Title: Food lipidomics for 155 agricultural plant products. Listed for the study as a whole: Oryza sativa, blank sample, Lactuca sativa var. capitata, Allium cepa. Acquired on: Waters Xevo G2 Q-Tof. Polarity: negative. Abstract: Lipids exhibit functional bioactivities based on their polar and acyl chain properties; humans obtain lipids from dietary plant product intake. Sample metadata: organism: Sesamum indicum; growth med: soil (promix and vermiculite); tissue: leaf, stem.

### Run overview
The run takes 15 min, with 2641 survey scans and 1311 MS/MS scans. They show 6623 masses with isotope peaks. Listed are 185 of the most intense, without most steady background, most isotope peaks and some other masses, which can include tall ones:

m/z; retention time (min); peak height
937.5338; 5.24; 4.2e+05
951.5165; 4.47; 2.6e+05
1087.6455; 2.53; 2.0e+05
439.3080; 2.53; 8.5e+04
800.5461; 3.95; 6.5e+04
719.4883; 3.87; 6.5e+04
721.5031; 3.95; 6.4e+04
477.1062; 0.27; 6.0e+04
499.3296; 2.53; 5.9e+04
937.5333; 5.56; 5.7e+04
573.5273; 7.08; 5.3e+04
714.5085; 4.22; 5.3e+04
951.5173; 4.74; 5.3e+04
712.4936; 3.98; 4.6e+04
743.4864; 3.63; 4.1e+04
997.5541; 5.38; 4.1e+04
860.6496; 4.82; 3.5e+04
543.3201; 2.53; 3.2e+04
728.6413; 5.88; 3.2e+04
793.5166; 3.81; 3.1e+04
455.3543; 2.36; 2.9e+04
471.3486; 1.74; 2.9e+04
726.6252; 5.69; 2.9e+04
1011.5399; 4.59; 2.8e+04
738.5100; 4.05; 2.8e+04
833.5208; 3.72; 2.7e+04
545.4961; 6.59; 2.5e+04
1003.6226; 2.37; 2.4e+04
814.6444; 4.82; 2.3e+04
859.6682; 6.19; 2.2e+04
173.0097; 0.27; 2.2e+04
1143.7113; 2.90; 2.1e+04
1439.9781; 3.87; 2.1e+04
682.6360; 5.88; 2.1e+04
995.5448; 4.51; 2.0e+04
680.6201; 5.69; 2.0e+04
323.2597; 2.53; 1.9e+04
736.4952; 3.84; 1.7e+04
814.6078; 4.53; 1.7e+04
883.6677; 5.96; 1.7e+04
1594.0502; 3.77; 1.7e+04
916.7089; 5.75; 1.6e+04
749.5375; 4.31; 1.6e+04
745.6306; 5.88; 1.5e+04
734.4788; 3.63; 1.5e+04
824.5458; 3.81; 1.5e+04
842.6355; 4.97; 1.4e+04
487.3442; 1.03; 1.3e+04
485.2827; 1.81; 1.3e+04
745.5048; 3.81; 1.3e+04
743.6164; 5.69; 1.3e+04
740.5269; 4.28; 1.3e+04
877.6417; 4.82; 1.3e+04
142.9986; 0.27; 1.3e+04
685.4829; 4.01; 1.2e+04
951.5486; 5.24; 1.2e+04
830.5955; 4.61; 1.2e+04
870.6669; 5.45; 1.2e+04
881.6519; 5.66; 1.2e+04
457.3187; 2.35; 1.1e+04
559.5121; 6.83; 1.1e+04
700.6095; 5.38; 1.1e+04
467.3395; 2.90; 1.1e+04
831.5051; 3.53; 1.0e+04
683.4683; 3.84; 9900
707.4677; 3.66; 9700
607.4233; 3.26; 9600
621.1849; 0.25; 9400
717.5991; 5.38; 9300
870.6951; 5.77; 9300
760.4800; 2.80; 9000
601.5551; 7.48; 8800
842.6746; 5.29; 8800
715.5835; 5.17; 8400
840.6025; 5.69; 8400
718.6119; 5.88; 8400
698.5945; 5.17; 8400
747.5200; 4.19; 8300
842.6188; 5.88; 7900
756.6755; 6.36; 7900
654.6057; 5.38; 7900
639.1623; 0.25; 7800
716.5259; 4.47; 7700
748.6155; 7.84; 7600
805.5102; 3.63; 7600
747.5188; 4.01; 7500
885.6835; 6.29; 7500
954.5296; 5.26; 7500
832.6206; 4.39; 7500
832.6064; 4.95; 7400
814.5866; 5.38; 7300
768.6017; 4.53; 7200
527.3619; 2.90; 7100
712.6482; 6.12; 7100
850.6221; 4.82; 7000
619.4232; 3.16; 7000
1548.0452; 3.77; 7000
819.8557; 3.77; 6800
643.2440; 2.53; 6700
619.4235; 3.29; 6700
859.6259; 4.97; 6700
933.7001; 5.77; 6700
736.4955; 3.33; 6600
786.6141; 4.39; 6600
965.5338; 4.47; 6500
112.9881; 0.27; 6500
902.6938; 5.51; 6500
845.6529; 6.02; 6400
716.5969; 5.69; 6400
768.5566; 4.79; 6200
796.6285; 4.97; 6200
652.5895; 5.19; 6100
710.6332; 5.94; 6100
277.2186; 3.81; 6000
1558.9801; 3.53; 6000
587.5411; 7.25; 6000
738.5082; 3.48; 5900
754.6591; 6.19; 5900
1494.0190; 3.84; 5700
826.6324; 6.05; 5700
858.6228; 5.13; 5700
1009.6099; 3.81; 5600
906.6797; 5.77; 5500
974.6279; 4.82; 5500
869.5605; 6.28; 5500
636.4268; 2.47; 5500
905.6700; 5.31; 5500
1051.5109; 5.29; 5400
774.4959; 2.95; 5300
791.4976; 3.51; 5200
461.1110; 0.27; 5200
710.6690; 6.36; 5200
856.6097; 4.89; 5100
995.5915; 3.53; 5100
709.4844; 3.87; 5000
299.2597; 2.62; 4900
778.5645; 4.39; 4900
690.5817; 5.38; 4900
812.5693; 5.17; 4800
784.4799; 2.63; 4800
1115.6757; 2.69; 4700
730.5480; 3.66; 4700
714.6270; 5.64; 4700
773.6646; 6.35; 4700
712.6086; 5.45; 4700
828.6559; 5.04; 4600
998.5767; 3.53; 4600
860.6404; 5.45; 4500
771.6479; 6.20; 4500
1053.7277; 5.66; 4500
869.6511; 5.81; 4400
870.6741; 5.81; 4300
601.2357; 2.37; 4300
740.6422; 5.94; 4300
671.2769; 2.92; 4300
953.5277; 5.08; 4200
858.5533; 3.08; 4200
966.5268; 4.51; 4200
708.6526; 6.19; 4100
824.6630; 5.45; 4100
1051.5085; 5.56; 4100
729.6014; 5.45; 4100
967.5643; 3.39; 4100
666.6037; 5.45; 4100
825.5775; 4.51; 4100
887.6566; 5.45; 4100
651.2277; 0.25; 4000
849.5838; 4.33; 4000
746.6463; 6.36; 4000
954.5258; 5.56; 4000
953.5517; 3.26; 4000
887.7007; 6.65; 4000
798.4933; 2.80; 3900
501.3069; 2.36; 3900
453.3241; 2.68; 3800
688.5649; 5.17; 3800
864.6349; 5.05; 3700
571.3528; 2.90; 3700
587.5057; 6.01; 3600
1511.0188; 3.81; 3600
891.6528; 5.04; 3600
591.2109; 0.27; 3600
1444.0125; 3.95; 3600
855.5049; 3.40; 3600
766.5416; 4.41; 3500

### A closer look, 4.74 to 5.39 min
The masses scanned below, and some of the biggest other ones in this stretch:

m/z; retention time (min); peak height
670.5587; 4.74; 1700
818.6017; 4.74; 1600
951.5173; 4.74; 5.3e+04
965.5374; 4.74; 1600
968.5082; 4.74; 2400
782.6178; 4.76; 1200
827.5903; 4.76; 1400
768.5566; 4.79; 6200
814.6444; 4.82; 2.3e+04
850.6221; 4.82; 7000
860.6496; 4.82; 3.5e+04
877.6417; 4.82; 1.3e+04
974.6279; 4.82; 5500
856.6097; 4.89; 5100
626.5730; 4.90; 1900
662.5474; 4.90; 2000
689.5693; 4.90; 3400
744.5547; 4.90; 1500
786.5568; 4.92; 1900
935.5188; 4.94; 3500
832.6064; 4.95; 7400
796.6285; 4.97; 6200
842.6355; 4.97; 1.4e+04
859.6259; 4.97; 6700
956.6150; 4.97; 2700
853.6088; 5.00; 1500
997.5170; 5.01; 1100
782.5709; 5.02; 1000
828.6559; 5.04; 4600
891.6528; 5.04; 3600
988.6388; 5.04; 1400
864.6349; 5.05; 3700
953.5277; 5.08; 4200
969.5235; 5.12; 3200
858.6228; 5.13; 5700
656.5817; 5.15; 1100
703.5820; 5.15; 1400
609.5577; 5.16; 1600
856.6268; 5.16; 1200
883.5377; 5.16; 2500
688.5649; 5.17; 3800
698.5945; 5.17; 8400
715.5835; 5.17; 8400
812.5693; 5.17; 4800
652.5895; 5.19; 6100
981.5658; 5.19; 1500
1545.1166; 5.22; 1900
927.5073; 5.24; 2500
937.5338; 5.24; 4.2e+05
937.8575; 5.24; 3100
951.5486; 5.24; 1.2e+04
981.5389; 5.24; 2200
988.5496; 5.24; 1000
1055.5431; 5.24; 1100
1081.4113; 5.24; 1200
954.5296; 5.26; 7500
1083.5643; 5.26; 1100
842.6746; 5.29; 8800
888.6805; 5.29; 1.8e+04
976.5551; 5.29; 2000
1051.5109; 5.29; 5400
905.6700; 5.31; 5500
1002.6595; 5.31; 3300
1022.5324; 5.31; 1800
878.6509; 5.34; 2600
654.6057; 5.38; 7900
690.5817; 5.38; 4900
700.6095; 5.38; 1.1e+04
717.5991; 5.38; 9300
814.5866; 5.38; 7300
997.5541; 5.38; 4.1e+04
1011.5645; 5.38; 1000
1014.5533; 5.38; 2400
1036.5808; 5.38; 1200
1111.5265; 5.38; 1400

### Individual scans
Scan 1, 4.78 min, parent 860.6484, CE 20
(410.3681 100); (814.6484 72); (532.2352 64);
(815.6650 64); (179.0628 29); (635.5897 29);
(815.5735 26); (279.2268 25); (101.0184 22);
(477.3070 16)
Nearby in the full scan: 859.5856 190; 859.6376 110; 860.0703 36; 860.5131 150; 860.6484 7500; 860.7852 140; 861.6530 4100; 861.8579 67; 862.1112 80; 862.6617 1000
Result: Tentative composition C47H90NO12-.

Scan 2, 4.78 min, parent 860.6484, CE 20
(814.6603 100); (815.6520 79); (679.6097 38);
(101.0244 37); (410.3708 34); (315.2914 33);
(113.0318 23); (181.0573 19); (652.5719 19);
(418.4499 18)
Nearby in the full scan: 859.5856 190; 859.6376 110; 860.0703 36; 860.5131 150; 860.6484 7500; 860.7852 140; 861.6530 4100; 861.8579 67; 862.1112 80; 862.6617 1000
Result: Tentative composition C47H90NO12-.

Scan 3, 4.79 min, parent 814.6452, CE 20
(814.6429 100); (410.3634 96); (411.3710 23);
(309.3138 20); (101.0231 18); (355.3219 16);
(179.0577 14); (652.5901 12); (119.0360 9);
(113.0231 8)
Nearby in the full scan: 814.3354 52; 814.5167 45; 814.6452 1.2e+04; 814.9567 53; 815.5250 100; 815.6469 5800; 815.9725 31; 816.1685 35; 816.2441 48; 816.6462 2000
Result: Appears at about the same time as scan 1, and the two masses fit one molecule, C46H89NO10, as [M+HCOO]- there and [M-H]- here. Tentatively the lipid HexCer 40:1;O4 (C46H89NO10, [M-H]-). Confidence 0.65.
Annotated peaks: 814.6429 C46H88NO10- precursor | 652.5901 C40H78NO5- (loss of C6H10O5) | 410.3634 C25H48NO3- | 355.3219 C22H43O3- | 179.0577 C6H11O6- | 119.0360 C4H7O4-

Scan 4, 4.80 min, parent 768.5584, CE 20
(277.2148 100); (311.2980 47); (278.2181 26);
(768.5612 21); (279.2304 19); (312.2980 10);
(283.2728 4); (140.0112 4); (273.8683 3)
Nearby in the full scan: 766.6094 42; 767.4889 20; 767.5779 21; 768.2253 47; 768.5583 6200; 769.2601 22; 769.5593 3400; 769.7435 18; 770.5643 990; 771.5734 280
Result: phosphatidylethanolamine; PE 18:3_20:0; C43H80NO8P; [M-H]-. Chain lengths come from the fragments; sn-positions and double-bond positions are open.
Annotated peaks: 768.5612 C43H79NO8P- precursor | 311.2980 C20H39O2-

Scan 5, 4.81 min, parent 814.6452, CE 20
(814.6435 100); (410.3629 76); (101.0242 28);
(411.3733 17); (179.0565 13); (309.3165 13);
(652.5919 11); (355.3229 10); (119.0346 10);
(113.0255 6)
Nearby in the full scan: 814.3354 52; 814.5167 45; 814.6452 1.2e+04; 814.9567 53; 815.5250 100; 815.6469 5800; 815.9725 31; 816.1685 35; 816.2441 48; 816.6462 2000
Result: Appears at about the same time as scan 1, and together they fit one molecule, C46H89NO10, as [M+HCOO]- there and [M-H]- here. Tentatively the lipid HexCer 40:1;O4 (C46H89NO10, [M-H]-). Confidence 0.65.
Annotated peaks: 814.6435 C46H88NO10- precursor | 652.5919 C40H78NO5- (loss of C6H10O5) | 410.3629 C25H48NO3- | 355.3229 C22H43O3- | 309.3165 C21H41O- | 179.0565 C6H11O6- | 119.0346 C4H7O4- | 113.0255 C5H5O3- | 101.0242 C4H5O3-

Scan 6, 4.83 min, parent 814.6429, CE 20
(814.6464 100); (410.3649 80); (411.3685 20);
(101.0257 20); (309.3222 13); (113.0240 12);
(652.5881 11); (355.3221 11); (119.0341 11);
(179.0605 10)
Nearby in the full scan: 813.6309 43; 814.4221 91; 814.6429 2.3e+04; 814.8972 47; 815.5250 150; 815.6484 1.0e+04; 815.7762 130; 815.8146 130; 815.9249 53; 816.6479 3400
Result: Appears at about the same time as scan 1, and the two masses fit one molecule, C46H89NO10, as [M+HCOO]- there and [M-H]- here. Tentatively the lipid HexCer 40:1;O4 (C46H89NO10, [M-H]-). Confidence 0.64.
Annotated peaks: 814.6464 C46H88NO10- precursor | 652.5881 C40H78NO5- (loss of C6H10O5) | 410.3649 C25H48NO3- | 355.3221 C22H43O3- | 119.0341 C4H7O4- | 113.0240 C5H5O3- | 101.0257 C4H5O3-

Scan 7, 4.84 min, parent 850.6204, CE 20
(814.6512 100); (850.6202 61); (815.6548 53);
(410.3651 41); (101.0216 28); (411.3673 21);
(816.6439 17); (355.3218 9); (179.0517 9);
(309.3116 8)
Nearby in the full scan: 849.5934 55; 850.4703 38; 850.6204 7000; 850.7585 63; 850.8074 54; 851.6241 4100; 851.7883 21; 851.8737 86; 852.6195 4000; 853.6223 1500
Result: Appears at about the same time as scan 3, and the two masses fit one molecule, C46H89NO10, as [M-H]- there and [M+Cl]- here. The ion is then C46H89ClNO10-.

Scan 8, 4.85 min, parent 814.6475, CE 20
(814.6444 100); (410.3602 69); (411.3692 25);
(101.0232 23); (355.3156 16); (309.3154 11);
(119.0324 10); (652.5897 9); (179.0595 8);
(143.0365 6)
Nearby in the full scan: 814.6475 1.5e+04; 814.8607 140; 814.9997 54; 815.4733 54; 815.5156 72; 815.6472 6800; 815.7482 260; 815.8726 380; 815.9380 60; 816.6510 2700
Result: Elutes with scan 1, and the two masses fit one molecule, C46H89NO10, as [M+HCOO]- there and [M-H]- here. The ion is then C46H88NO10-.

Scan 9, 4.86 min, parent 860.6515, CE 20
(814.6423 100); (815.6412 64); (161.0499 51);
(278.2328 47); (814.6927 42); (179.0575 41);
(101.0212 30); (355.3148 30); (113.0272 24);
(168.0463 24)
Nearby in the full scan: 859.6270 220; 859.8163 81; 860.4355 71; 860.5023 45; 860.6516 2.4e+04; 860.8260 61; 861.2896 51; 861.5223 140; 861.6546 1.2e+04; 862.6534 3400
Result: Comes out with scan 3, and the two masses fit one molecule, C46H89NO10, as [M-H]- there and [M+HCOO]- here. The ion is then C47H90NO12-.
Annotated peaks: 814.6423 C46H88NO10- (loss of CH2O2) | 278.2328 C14H32NO4- | 179.0575 C6H11O6- | 168.0463 C11H6NO-

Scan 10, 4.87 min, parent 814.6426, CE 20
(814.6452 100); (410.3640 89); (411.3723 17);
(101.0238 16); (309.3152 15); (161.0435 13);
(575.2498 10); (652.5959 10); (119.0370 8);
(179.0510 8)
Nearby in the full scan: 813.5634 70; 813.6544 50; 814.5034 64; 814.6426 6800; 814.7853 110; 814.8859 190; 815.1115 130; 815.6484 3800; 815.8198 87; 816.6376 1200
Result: Appears at about the same time as scan 1, and the two masses fit one molecule, C46H89NO10, as [M+HCOO]- there and [M-H]- here. Tentatively the lipid HexCer 40:1;O4 (C46H89NO10, [M-H]-). Confidence 0.63.
Annotated peaks: 814.6452 C46H88NO10- precursor | 652.5959 C40H78NO5- (loss of C6H10O5) | 410.3640 C25H48NO3- | 309.3152 C21H41O- | 179.0510 C13H7O- | 101.0238 C4H5O3-

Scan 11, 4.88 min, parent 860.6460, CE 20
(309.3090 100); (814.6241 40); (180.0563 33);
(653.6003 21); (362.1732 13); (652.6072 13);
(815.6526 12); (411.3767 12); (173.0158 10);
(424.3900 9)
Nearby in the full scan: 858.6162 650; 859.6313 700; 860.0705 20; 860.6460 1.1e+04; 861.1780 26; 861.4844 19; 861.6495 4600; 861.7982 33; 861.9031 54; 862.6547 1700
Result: Appears at about the same time as scan 3, and the two masses fit one molecule, C46H89NO10, as [M-H]- there and [M+HCOO]- here. That would make the ion C47H90NO12-.

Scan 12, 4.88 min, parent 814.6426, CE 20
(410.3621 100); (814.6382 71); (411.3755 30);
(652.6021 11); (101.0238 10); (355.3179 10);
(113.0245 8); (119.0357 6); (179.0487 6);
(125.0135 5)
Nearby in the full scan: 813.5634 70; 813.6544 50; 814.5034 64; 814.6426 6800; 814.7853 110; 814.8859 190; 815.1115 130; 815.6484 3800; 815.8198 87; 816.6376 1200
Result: Comes out with scan 1, and the two masses fit one molecule, C46H89NO10, as [M+HCOO]- there and [M-H]- here. The ion is then C46H88NO10-.
Annotated peaks: 814.6382 C46H88NO10- precursor | 652.6021 C44H78NO2- | 410.3621 C25H48NO3- | 119.0357 C4H7O4- | 113.0245 C5H5O3- | 101.0238 C4H5O3-

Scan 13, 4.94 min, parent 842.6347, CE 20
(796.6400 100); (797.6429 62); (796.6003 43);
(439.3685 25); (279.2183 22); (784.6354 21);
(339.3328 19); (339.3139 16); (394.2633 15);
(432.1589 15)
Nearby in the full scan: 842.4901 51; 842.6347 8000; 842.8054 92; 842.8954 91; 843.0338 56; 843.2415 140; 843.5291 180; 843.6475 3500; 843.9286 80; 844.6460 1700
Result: Tentative composition C47H88NO11-. Confidence 0.59.
Annotated peaks: 796.6003 C45H82NO10- (loss of C2H6O) | 784.6354 C45H86NO9- (loss of C2H2O2) | 394.2633 C22H36NO5- | 279.2183 C14H31O5-

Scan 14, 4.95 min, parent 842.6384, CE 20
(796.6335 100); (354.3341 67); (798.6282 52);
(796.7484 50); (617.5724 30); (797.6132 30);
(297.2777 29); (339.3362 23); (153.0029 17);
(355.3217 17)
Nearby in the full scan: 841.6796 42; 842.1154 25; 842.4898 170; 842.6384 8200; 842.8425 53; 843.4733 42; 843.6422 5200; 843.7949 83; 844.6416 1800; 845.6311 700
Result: Tentative composition C47H88NO11-. Confidence 0.71.
Annotated peaks: 797.6132 C46H85O10- (loss of CH3NO) | 796.6335 C46H86NO9- (loss of CH2O2) | 355.3217 C22H43O3- | 297.2777 C19H37O2-

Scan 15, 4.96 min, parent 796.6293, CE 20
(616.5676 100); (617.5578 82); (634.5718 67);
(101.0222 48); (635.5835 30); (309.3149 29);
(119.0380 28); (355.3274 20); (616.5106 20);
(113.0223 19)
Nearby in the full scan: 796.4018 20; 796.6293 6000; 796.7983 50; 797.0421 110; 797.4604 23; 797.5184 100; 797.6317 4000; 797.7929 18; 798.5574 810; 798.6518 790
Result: Appears at about the same time as scan 13, and together they fit one molecule, C46H87NO9, as [M+HCOO]- there and [M-H]- here. The ion is then C46H86NO9-.
Annotated peaks: 635.5835 C44H75O2- | 617.5578 C40H73O4- (loss of C6H13NO5) | 616.5676 C40H74NO3- (loss of C6H12O6) | 309.3149 C21H41O-

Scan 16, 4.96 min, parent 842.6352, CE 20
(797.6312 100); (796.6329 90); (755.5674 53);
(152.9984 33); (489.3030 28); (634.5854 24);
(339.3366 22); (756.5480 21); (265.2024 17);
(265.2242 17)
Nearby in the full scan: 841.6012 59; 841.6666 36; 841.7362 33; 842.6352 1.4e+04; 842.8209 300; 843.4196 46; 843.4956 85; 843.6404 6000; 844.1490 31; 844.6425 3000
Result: Comes out with scan 15, and the two masses fit one molecule, C46H87NO9, as [M-H]- there and [M+HCOO]- here. That would make the ion C47H88NO11-.

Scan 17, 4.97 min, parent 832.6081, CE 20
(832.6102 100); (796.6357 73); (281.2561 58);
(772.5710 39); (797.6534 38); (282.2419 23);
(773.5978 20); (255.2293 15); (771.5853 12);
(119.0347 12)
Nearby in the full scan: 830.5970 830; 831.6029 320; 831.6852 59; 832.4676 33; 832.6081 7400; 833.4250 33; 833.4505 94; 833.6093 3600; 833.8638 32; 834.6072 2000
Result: Comes out with scan 15, and together they fit one molecule, C46H87NO9, as [M-H]- there and [M+Cl]- here. Without that clue: Composition C45H87NO10P-; not identified further. This scan alone may not settle the call.

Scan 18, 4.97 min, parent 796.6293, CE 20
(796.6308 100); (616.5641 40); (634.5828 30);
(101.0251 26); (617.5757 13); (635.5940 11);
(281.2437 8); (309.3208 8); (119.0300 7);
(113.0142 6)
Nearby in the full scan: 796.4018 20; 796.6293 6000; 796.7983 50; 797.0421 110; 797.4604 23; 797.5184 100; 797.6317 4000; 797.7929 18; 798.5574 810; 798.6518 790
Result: Elutes with scan 13, and the two masses fit one molecule, C46H87NO9, as [M+HCOO]- there and [M-H]- here. So this ion is probably C46H86NO9-.
Annotated peaks: 796.6308 C46H86NO9- precursor | 635.5940 C41H79O4- (loss of C5H7NO5) | 634.5828 C40H76NO4- (loss of C6H10O5) | 617.5757 C37H77O6- (loss of C9H9NO3) | 616.5641 C40H74NO3- (loss of C6H12O6) | 101.0251 C4H5O3-

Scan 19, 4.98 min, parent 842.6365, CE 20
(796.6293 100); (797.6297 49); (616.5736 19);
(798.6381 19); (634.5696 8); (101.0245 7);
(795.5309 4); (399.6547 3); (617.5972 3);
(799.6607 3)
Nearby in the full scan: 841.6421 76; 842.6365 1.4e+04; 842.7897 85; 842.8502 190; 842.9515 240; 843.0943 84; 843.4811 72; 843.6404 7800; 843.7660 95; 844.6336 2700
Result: Comes out with scan 15, and together they fit one molecule, C46H87NO9, as [M-H]- there and [M+HCOO]- here. The ion is then C47H88NO11-.
Annotated peaks: 796.6293 C46H86NO9- (loss of CH2O2) | 616.5736 C40H74NO3- | 101.0245 C4H5O3-

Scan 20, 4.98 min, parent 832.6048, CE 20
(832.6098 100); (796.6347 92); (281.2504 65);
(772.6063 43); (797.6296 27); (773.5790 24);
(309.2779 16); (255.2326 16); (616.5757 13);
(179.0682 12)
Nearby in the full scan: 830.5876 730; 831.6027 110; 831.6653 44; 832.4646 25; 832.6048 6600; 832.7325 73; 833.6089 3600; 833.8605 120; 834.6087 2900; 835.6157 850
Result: Elutes with scan 15, and the two masses fit one molecule, C46H87NO9, as [M-H]- there and [M+Cl]- here. From this scan alone: Composition C45H87NO10P-; not identified further. This scan alone may not settle the call.

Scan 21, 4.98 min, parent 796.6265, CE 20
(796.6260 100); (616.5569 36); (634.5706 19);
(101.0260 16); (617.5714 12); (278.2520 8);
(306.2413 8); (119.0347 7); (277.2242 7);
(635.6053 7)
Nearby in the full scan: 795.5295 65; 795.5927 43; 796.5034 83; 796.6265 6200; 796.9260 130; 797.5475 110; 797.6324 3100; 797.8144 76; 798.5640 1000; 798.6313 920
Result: Appears at about the same time as scan 13, and together they fit one molecule, C46H87NO9, as [M+HCOO]- there and [M-H]- here. That would make the ion C46H86NO9-.
Annotated peaks: 796.6260 C46H86NO9- precursor | 635.6053 C41H79O4- (loss of C5H7NO5) | 616.5569 C36H74NO6- (loss of C10H12O3) | 278.2520 C18H32NO- | 119.0347 C4H7O4- | 101.0260 C4H5O3-

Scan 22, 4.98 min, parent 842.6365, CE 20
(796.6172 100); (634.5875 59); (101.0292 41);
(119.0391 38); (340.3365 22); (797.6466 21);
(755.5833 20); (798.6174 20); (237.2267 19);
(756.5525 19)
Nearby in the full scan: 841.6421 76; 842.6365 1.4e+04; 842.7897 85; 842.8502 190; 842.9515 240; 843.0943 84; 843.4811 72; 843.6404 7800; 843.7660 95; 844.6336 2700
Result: Elutes with scan 15, and together they fit one molecule, C46H87NO9, as [M-H]- there and [M+HCOO]- here. So this ion is probably C47H88NO11-.

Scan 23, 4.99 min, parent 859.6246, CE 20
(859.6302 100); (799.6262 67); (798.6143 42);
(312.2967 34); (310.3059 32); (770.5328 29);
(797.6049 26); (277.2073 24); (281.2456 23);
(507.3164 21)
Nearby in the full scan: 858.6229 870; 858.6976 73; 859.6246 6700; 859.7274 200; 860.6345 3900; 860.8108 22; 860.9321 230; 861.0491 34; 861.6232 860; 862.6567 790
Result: Appears at about the same time as scan 15, and the two masses fit one molecule, C46H87NO9, as [M-H]- there and [M+NO3]- here. From this scan alone: Tentative composition C47H89NO10P-. The selected precursor is its M+1 isotope peak. Confidence 0.50.

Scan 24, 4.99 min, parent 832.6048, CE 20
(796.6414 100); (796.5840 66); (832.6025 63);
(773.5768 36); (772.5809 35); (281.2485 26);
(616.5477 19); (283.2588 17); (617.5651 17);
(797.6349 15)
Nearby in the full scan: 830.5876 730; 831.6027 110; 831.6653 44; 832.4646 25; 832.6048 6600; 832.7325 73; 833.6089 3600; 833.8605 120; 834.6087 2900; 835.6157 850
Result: Appears at about the same time as scan 15, and together they fit one molecule, C46H87NO9, as [M-H]- there and [M+Cl]- here. Without that clue: Tentative composition C45H87NO10P-. Confidence 0.57.
Annotated peaks: 832.6025 C45H87NO10P- precursor | 796.5840 C45H83NO8P- (loss of 2 H2O) | 773.5768 C43H82O9P- (loss of C2H5NO) | 772.5809 C43H83NO8P- (loss of C2H4O2) | 281.2485 C18H33O2-

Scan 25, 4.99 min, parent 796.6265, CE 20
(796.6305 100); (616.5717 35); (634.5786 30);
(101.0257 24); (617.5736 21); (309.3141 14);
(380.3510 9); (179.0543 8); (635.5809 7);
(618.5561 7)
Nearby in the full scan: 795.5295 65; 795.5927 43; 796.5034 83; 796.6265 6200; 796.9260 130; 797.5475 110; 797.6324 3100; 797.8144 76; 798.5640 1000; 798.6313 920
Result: Appears at about the same time as scan 13, and together they fit one molecule, C46H87NO9, as [M+HCOO]- there and [M-H]- here. The ion is then C46H86NO9-.
Annotated peaks: 796.6305 C46H86NO9- precursor | 634.5786 C40H76NO4- (loss of C6H10O5) | 616.5717 C40H74NO3- (loss of C6H12O6) | 380.3510 C24H46NO2- | 309.3141 C21H41O- | 101.0257 C4H5O3-

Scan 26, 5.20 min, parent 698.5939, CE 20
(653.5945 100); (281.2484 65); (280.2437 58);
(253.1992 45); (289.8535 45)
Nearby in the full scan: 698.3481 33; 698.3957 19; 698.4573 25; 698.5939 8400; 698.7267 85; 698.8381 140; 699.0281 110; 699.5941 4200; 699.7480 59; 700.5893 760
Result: Tentative composition C41H80NO7-. This scan alone may not settle the call. Confidence 0.84.
Annotated peaks: 281.2484 C18H33O2-

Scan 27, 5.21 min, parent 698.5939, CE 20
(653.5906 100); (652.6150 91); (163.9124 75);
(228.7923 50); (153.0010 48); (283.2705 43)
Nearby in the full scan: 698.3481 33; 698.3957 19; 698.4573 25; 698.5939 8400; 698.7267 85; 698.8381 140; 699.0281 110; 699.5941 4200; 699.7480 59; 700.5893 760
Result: Tentative composition C41H80NO7-. This scan alone may not settle the call. Some main peaks are unassigned, so the spectrum may be mixed.

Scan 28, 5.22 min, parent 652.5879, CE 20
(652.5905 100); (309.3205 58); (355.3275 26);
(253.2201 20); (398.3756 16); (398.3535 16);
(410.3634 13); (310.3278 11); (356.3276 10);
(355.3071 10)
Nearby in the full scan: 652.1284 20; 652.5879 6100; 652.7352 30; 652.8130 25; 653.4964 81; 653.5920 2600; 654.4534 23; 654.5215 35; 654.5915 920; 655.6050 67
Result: Comes out with scan 26, and together they fit one molecule, C40H79NO5, as [M+HCOO]- there and [M-H]- here. The ion is then C40H78NO5-.

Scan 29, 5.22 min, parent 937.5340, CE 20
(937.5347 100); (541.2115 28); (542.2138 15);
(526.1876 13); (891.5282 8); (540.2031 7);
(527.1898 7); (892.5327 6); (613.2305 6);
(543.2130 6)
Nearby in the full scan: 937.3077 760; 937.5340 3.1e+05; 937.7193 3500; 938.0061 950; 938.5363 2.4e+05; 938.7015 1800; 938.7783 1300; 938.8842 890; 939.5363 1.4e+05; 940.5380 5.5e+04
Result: Precursor loses CH2O2 to 891.5282.

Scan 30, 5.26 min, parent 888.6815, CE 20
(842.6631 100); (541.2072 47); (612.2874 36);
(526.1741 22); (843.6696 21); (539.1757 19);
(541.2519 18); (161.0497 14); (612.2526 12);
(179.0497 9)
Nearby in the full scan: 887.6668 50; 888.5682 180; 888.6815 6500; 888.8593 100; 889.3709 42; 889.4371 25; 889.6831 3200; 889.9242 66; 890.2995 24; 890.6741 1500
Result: Tentative composition C49H94NO12-. Some main peaks are unassigned, so the spectrum may be mixed.

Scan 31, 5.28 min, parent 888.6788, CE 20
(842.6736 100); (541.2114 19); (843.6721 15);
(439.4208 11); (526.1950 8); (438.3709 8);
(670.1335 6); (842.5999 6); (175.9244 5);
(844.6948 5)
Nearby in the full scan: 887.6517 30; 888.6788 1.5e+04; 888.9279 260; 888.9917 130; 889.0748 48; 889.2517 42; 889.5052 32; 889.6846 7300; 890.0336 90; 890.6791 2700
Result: Composition C49H94NO12-; not identified further. This scan alone may not settle the call. Confidence 0.98.
Annotated peaks: 844.6948 C48H94NO10- (loss of CO2) | 842.6736 C48H92NO10- (loss of CH2O2)

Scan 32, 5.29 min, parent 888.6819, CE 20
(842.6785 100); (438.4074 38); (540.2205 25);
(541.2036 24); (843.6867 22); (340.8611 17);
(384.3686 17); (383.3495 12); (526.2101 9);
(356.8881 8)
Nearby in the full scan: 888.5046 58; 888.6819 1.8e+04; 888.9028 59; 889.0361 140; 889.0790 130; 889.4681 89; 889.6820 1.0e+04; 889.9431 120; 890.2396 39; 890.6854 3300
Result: Tentative composition C49H94NO12-. Confidence 0.85.
Annotated peaks: 842.6785 C48H92NO10- (loss of CH2O2)

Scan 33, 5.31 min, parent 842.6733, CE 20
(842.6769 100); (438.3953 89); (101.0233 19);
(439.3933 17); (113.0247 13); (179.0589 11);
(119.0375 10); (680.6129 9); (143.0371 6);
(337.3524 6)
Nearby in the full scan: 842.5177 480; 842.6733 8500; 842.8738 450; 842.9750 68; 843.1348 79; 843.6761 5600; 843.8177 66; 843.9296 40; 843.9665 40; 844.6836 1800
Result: Appears at about the same time as scan 30, and the two masses fit one molecule, C48H93NO10, as [M+HCOO]- there and [M-H]- here. [M-H]- of HexCer 42:1;O4, C48H93NO10. Confidence 0.96.
Annotated peaks: 842.6769 C48H92NO10- precursor | 439.3933 C31H51O- | 438.3953 C27H52NO3- | 113.0247 C5H5O3- | 101.0233 C4H5O3-

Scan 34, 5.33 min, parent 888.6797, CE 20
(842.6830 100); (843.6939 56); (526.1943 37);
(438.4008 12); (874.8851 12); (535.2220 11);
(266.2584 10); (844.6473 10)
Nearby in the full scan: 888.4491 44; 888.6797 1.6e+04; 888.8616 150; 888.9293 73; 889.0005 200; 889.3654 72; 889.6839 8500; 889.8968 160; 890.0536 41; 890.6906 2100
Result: Comes out with scan 33, and together they fit one molecule, C48H93NO10, as [M-H]- there and [M+HCOO]- here. That would make the ion C49H94NO12-.

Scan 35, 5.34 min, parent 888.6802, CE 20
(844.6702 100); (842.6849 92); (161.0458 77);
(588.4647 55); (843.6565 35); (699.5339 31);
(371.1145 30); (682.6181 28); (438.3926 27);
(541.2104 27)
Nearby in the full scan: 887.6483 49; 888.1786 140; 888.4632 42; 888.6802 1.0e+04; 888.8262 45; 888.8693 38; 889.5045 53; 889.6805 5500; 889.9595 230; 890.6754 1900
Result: Appears at about the same time as scan 33, and together they fit one molecule, C48H93NO10, as [M-H]- there and [M+HCOO]- here. That would make the ion C49H94NO12-.
Annotated peaks: 843.6565 C48H91O11- (loss of CH3NO) | 699.5339 C36H75O12- (loss of C13H19N) | 438.3926 C27H52NO3- | 161.0458 C6H9O5-

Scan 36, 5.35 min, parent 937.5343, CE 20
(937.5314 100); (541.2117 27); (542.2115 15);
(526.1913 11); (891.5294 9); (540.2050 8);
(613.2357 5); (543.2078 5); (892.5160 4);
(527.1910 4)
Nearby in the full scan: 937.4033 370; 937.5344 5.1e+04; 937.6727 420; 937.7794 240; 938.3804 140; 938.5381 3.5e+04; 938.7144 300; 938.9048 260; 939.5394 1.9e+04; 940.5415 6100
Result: Precursor loses CH3NO to 892.5160, CH2O2 to 891.5294.

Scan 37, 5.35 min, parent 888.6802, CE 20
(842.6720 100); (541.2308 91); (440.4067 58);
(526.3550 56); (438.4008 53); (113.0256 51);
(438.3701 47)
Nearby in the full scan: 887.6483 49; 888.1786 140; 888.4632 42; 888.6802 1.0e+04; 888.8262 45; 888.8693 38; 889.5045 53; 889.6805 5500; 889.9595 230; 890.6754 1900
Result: Appears at about the same time as scan 33, and together they fit one molecule, C48H93NO10, as [M-H]- there and [M+HCOO]- here. That would make the ion C49H94NO12-.
Annotated peaks: 842.6720 C48H92NO10- (loss of CH2O2) | 113.0256 C5H5O3-

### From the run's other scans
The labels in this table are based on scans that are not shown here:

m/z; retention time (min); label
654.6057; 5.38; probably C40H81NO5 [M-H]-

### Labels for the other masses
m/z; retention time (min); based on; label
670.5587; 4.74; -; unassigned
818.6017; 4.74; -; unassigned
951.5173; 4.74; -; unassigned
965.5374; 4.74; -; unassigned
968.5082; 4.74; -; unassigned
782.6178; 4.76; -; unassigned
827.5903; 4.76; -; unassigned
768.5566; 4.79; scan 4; PE 18:3_20:0, C43H80NO8P [M-H]-
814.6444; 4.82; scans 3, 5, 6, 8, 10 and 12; tentatively HexCer 40:1;O4, C46H89NO10 [M-H]-
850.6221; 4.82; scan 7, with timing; probably [M+Cl]- of the molecule that gives 814.6444 (tentatively HexCer 40:1;O4)
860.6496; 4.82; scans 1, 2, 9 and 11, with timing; probably [M+HCOO]- of the molecule that gives 814.6444 (tentatively HexCer 40:1;O4)
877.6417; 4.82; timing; probably [M+NO3]- of the molecule that gives 814.6444 (tentatively HexCer 40:1;O4)
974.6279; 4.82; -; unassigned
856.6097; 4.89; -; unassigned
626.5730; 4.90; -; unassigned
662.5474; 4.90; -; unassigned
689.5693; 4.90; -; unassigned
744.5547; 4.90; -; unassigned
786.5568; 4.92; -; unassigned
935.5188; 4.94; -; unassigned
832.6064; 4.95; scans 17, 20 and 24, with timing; probably C45H87NO10P-, though it may just be [M+Cl]- of the molecule that gives 796.6285 (C46H87NO9)
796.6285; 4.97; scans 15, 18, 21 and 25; probably C46H87NO9 [M-H]-
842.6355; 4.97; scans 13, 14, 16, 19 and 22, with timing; probably [M+HCOO]- of the molecule that gives 796.6285 (C46H87NO9)
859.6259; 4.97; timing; probably [M+NO3]- of the molecule that gives 796.6285 (C46H87NO9)
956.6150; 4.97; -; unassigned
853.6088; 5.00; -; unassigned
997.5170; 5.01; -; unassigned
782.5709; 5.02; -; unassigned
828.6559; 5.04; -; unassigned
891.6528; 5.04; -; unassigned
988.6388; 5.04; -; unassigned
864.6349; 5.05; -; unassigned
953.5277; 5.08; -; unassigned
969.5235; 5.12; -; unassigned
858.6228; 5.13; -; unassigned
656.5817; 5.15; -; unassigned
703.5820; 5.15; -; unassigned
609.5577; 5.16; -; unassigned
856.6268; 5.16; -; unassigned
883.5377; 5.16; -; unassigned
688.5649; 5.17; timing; probably [M+Cl]- of the molecule that gives 698.5945 (tentatively C40H79NO5)
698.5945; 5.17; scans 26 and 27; tentatively C41H80NO7-, which with 652.5895, 688.5649 and 715.5835 fits [M+HCOO]- of C40H79NO5
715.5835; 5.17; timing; probably [M+NO3]- of the molecule that gives 698.5945 (tentatively C40H79NO5)
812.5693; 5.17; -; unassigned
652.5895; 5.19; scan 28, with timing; probably [M-H]- of the molecule that gives 698.5945 (tentatively C40H79NO5)
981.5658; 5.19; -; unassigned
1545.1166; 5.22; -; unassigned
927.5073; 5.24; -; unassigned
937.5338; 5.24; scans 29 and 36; unassigned
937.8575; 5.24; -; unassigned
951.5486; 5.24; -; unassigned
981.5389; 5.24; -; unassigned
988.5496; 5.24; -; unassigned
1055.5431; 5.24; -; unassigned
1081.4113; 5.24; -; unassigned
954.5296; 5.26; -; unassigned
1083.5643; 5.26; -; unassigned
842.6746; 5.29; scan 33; HexCer 42:1;O4, C48H93NO10 [M-H]-
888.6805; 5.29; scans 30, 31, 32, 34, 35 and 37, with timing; probably [M+HCOO]- of the molecule that gives 842.6746 (HexCer 42:1;O4)
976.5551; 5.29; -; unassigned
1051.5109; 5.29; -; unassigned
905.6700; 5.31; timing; probably [M+NO3]- of the molecule that gives 842.6746 (HexCer 42:1;O4)
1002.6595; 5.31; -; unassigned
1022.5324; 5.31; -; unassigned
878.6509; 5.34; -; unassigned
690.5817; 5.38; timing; probably [M+Cl]- of the molecule that gives 654.6057 (C40H81NO5)
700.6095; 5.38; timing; probably [M+HCOO]- of the molecule that gives 654.6057 (C40H81NO5)
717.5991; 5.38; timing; probably [M+NO3]- of the molecule that gives 654.6057 (C40H81NO5)
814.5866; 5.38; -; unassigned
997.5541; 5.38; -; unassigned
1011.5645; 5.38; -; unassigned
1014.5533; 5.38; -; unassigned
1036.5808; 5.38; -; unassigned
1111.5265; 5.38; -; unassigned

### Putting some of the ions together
- At 4.82 min, 4 masses probably come from one molecule, tentatively HexCer 40:1;O4 (C46H89NO10): 814.6444 [M-H]-, 860.6496 [M+HCOO]-, 850.6221 [M+Cl]- and 877.6417 [M+NO3]-.
- At 4.97 min, 3 masses probably come from one molecule, C46H87NO9: 796.6285 [M-H]-, 842.6355 [M+HCOO]- and 859.6259 [M+NO3]-.
- At 5.17 min, 4 masses probably come from one molecule, C40H79NO5: 698.5945 [M+HCOO]-, 652.5895 [M-H]-, 688.5649 [M+Cl]- and 715.5835 [M+NO3]-.
- At 5.29 min, 3 masses probably come from one molecule, HexCer 42:1;O4 (C48H93NO10): 842.6746 [M-H]-, 888.6805 [M+HCOO]- and 905.6700 [M+NO3]-.
- At 5.38 min, 4 masses probably come from one molecule, C40H81NO5: 654.6057 [M-H]-, 700.6095 [M+HCOO]-, 690.5817 [M+Cl]- and 717.5991 [M+NO3]-.